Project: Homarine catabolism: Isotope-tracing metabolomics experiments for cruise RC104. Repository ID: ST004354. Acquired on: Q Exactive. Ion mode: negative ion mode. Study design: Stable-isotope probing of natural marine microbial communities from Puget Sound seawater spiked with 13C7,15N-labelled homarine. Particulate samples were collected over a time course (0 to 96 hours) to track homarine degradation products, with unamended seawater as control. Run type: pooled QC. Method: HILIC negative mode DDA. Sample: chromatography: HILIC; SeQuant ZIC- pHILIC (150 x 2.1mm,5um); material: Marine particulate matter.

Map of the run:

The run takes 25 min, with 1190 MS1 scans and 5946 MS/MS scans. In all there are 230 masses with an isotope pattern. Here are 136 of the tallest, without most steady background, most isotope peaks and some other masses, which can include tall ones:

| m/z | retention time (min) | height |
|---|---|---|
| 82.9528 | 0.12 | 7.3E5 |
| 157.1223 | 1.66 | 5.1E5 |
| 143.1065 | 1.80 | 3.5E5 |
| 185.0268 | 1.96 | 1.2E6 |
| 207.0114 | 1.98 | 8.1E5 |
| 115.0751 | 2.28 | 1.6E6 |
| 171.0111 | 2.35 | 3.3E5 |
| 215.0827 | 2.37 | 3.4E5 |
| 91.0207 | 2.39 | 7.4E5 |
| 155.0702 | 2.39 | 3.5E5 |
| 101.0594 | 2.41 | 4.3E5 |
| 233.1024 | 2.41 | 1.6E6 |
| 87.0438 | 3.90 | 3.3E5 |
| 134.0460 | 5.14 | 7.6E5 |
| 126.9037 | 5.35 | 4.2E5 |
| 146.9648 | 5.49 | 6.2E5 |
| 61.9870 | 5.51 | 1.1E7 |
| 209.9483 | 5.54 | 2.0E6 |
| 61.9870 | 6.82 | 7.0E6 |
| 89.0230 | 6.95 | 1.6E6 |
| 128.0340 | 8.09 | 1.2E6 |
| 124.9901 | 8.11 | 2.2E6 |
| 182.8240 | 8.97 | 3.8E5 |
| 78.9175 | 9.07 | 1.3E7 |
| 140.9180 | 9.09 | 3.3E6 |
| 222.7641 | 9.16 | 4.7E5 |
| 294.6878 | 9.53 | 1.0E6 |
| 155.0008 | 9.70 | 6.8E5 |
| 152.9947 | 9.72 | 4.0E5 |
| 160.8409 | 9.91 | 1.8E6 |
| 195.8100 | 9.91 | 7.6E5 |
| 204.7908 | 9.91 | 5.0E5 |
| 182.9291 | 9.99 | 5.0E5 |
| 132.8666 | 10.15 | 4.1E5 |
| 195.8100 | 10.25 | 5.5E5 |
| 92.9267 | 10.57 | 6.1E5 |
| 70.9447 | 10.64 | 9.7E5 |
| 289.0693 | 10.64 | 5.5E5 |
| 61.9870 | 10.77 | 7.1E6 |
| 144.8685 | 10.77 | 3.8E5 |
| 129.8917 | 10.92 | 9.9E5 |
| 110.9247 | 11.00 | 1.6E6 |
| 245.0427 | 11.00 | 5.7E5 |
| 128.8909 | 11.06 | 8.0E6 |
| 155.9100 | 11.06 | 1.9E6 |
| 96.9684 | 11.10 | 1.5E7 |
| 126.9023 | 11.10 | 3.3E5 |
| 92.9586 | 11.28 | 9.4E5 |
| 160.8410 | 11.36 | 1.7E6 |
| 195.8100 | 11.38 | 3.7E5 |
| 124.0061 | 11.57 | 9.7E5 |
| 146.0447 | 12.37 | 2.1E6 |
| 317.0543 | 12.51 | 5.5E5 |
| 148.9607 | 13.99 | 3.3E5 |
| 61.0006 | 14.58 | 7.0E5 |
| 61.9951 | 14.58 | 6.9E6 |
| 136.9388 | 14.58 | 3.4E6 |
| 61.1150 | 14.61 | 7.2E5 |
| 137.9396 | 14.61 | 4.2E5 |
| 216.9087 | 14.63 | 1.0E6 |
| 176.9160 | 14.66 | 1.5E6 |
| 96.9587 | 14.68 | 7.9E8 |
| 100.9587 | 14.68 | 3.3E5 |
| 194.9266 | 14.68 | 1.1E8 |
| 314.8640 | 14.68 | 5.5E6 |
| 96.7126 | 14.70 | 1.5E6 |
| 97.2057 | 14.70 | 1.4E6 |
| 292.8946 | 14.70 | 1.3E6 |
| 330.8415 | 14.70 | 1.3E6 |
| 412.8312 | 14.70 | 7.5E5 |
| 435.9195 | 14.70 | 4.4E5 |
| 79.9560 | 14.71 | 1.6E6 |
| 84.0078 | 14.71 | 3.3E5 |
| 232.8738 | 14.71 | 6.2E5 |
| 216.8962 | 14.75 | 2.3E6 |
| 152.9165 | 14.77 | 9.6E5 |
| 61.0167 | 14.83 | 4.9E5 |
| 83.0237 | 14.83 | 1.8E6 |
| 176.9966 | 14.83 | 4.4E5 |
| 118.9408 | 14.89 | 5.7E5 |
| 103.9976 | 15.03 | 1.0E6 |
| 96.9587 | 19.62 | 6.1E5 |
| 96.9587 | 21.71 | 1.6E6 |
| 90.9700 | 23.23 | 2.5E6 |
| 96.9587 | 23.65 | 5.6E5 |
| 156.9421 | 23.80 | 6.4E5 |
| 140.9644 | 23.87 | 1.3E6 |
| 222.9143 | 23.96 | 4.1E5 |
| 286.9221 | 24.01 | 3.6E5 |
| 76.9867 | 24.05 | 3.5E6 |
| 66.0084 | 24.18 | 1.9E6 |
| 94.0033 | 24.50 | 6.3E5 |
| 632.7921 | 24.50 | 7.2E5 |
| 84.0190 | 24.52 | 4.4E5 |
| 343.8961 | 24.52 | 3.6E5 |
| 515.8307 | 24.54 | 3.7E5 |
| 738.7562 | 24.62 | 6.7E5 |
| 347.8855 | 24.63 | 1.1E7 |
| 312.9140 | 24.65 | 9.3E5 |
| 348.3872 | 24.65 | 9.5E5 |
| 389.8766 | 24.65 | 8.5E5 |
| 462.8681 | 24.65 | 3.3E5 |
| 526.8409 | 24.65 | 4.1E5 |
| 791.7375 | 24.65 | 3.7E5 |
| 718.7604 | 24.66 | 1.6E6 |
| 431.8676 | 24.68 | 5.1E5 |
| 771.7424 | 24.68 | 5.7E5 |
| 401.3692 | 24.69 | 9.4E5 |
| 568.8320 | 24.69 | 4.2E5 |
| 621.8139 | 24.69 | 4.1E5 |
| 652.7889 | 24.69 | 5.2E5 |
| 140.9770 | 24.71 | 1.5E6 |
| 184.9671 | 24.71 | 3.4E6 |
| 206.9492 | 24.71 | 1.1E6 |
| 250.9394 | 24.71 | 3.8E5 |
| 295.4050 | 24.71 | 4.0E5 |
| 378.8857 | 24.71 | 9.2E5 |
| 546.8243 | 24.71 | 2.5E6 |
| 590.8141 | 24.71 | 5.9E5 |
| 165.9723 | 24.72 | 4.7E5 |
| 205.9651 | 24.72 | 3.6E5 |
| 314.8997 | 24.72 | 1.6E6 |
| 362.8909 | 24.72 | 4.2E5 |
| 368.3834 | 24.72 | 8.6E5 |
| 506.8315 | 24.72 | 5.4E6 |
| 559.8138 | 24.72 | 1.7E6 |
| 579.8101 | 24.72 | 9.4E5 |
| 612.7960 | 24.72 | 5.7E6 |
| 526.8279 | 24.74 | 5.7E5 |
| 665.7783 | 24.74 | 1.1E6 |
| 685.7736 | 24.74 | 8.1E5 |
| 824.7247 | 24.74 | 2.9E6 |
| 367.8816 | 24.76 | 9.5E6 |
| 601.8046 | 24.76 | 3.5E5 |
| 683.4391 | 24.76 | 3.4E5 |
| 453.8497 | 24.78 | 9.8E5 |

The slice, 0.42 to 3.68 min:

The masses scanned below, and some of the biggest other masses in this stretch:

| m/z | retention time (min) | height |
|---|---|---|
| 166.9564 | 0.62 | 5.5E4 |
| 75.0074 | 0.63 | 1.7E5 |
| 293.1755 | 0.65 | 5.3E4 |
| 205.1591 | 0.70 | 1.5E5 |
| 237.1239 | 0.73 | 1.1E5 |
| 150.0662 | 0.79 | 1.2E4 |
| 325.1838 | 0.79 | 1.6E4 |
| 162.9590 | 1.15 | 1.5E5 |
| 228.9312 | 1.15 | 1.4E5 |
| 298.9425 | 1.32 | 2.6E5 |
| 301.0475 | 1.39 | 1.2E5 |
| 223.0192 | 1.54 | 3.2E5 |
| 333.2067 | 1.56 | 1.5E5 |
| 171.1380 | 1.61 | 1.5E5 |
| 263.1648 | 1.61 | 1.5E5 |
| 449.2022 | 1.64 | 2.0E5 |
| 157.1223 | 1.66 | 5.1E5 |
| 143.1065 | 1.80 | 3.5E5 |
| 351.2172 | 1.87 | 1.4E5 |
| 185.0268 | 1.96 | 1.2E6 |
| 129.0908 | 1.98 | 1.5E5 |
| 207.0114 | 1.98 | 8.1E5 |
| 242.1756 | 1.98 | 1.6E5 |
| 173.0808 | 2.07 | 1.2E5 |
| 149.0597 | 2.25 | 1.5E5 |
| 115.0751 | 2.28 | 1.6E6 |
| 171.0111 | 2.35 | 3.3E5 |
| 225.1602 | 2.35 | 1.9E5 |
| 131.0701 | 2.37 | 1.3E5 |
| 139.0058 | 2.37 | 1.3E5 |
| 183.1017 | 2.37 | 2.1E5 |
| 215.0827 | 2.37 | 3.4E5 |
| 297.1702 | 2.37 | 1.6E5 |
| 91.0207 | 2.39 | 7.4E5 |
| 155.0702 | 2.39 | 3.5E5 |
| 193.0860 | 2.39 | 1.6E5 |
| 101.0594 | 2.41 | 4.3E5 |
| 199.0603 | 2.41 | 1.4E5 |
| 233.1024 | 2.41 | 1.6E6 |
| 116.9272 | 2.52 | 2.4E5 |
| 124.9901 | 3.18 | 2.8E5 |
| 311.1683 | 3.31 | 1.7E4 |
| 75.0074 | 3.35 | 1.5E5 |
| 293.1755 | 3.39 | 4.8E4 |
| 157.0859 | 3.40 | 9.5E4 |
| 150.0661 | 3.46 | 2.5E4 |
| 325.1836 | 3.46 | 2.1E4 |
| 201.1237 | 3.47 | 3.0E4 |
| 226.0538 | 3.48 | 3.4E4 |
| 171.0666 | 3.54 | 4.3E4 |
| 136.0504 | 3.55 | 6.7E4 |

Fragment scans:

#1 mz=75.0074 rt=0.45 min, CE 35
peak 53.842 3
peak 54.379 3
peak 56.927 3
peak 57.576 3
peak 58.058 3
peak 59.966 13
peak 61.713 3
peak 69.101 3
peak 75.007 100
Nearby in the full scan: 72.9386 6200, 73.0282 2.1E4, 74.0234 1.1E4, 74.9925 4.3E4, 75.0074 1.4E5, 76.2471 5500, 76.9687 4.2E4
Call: Likely inorganic or metal-containing ion.

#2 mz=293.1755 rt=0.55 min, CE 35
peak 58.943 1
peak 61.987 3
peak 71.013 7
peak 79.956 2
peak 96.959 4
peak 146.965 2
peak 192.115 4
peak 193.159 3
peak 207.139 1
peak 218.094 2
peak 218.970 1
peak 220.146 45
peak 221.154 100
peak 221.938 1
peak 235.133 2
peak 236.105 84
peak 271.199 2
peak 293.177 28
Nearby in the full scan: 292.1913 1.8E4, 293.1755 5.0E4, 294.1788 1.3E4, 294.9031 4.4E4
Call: Ion formula C17H25O4-; adduct and structure open. A better scan would help confirm this.

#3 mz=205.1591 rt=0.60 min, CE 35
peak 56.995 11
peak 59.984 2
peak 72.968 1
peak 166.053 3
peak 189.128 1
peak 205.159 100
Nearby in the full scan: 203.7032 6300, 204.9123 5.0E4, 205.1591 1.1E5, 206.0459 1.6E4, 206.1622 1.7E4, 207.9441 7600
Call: Best ion formula, uncertain: C14H21O-. May be an in-source fragment.

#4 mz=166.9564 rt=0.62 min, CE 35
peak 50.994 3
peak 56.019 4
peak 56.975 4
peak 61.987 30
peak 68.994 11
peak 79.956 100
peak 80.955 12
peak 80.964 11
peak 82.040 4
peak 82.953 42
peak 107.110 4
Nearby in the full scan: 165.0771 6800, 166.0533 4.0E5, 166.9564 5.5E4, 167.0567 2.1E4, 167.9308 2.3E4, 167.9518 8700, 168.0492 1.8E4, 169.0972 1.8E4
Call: Likely inorganic or metal-containing ion.

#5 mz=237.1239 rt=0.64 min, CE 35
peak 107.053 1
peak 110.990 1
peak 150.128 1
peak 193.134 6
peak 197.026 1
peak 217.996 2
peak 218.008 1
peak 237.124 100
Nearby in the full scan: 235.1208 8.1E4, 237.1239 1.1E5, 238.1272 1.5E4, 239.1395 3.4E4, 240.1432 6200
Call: Ion formula C12H17N2O3-; adduct and structure open. A better scan would help confirm this.

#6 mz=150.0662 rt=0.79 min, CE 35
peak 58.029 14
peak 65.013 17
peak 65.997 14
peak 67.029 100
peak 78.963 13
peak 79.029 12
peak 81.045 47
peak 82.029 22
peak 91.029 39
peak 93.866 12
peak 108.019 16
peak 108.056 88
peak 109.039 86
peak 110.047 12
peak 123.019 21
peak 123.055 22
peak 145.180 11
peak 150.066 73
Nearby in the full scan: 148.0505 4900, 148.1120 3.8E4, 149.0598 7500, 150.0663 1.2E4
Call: Precursor loses HCN to 123.055, C2H2O to 108.056, C3H6 to 108.019.

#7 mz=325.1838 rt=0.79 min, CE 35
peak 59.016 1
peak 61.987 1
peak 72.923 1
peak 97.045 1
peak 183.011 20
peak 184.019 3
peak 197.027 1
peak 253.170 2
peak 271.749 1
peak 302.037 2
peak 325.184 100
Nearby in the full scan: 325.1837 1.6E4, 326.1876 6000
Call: Ion formula C18H29O3S-; adduct and structure open. A better scan would help confirm this.

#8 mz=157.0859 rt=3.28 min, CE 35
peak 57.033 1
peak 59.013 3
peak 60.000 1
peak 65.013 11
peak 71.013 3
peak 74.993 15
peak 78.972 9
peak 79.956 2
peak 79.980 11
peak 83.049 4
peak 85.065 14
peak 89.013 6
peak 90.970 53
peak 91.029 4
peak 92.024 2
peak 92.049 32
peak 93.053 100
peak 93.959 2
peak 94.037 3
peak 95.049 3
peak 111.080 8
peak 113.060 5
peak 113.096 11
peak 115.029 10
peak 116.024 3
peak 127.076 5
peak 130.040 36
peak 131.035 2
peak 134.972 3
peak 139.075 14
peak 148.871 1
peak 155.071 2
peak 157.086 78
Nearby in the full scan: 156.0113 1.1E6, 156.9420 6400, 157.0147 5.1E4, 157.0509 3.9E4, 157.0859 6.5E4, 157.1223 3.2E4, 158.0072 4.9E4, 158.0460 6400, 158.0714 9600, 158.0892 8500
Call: No confident match or formula. The spectrum may be mixed.

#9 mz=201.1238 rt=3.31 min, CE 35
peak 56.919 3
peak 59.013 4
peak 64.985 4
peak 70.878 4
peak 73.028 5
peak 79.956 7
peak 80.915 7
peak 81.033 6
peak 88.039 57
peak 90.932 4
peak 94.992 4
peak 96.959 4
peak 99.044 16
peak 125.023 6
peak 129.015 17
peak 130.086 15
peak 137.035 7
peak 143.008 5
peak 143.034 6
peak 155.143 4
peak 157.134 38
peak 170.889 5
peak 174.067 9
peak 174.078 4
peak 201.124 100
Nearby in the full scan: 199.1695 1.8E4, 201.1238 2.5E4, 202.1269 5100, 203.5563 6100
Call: Ion formula C9H17N2O3-; adduct and structure open. A better scan would help confirm this.

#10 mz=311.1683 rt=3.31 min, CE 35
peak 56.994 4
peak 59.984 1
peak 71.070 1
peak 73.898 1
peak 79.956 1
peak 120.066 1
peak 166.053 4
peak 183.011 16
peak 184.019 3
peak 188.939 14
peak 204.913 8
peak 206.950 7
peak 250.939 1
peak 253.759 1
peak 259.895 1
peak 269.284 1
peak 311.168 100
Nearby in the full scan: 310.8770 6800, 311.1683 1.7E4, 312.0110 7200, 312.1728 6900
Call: Ion C17H27O3S-, likely [M-H]- of C17H28O3S; structure open.

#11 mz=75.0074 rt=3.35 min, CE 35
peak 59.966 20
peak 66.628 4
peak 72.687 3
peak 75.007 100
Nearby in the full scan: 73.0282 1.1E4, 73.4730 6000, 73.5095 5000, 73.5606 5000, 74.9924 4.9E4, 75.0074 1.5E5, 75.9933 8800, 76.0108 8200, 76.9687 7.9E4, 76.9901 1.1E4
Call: Likely inorganic or metal-containing ion. A better scan would help confirm this.

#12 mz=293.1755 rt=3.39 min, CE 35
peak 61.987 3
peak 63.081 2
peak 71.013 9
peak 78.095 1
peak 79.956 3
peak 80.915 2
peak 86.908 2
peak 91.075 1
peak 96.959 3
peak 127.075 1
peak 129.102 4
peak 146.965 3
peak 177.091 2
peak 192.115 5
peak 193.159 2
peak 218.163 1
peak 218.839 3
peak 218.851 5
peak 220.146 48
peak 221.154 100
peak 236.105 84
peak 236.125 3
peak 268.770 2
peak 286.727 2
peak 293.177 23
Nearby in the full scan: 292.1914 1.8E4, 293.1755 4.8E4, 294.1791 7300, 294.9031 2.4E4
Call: Ion formula C17H25O4-; adduct and structure open. A better scan would help confirm this.

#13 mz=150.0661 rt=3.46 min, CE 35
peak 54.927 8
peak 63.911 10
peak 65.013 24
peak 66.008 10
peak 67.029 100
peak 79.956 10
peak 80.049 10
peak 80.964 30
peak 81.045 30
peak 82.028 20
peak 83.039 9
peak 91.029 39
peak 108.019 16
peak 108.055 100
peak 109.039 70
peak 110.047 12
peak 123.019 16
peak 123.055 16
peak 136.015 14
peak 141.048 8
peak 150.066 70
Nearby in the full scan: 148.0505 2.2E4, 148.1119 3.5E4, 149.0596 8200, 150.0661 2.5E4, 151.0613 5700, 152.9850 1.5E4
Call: Precursor loses HCN to 123.055, C2H2O to 108.055, C3H6 to 108.019.

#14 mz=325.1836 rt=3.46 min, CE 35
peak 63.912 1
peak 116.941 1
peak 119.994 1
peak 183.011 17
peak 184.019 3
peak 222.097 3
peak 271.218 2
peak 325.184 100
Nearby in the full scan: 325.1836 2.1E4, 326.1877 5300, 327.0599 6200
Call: Tentatively Dodecylbenzenesulfonic acid, CCCCCCCCCCCCc1ccc(S(=O)(=O)O)cc1 or a related isomer (C18H30O3S, [M-H]-).

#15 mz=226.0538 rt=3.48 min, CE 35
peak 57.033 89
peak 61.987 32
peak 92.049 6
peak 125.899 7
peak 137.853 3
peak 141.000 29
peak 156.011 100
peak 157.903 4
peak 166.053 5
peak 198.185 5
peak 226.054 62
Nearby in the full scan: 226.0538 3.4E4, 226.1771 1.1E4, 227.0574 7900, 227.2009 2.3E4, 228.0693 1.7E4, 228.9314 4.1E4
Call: Best ion formula, uncertain: C10H12NO3S-.

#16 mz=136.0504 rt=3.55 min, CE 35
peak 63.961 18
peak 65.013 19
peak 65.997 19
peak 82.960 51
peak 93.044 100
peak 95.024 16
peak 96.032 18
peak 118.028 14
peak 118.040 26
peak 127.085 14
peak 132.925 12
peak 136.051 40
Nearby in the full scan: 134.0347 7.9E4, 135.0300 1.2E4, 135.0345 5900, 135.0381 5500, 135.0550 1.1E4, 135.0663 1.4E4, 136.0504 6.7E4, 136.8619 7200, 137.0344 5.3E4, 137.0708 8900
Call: Precursor loses H2O to 118.040, HNCO to 93.044.

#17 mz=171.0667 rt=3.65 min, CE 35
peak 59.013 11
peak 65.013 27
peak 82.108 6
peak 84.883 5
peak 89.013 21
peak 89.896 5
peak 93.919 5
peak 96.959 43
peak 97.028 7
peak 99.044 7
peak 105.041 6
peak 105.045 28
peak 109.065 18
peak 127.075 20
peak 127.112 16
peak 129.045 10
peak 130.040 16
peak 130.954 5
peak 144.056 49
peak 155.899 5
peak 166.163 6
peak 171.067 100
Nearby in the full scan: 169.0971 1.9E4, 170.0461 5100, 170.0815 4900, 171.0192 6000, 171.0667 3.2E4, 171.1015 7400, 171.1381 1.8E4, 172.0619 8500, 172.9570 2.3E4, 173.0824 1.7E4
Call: Best ion formula, uncertain: C9H7N4-. This spectrum alone may not be enough to confirm it.

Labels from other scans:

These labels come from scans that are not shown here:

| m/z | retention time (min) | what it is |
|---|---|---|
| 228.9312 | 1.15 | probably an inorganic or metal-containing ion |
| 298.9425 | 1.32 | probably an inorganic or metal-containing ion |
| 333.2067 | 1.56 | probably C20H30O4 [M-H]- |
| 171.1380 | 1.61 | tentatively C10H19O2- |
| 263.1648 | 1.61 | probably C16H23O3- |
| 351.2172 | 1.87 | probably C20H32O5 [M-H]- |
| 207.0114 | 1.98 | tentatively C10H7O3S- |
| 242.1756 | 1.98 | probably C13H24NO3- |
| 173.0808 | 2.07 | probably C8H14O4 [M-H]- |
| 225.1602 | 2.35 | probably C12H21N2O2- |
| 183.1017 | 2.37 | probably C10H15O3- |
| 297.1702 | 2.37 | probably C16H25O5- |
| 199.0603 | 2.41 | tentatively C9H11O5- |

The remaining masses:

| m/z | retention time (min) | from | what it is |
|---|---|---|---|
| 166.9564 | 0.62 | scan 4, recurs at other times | probably an inorganic or metal-containing ion (perhaps background, or a peak's tail) |
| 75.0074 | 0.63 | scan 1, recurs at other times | probably an inorganic or metal-containing ion (perhaps background, or a peak's tail) |
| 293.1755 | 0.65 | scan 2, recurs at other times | probably C17H25O4- (perhaps background, or a peak's tail) |
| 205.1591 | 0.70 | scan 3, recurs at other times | tentatively C14H21O- (perhaps background, or a peak's tail) |
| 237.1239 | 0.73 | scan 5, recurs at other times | probably C12H17N2O3- (perhaps background, or a peak's tail) |
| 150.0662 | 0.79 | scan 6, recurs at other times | unknown (perhaps background, or a peak's tail) |
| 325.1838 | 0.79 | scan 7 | probably C18H29O3S- |
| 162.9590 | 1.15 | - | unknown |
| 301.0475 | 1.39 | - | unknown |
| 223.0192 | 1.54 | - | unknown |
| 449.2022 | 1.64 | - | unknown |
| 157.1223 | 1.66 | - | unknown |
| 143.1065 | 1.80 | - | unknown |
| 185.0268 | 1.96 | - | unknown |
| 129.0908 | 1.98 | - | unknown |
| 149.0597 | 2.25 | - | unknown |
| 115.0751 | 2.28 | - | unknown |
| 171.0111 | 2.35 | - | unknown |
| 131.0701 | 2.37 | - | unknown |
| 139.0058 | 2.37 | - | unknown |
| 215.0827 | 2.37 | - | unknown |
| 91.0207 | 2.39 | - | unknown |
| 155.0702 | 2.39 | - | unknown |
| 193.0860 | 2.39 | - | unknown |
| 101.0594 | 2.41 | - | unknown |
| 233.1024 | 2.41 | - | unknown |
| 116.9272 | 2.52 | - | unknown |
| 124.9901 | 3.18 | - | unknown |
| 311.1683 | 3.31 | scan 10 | probably C17H28O3S [M-H]- |
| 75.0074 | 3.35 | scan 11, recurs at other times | probably an inorganic or metal-containing ion (perhaps background, or a peak's tail) |
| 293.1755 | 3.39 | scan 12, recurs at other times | probably C17H25O4- (perhaps background, or a peak's tail) |
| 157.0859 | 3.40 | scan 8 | unknown |
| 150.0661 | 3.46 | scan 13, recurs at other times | unknown (perhaps background, or a peak's tail) |
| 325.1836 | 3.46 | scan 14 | tentatively Dodecylbenzenesulfonic acid or an isomer, C18H30O3S [M-H]-, usually a lab contaminant |
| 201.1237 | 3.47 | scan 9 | probably C9H17N2O3- |
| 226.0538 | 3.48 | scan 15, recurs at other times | tentatively C10H12NO3S- (perhaps background, or a peak's tail) |
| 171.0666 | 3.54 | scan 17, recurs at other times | tentatively C9H7N4- (perhaps background, or a peak's tail) |
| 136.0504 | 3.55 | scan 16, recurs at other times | unknown (perhaps background, or a peak's tail) |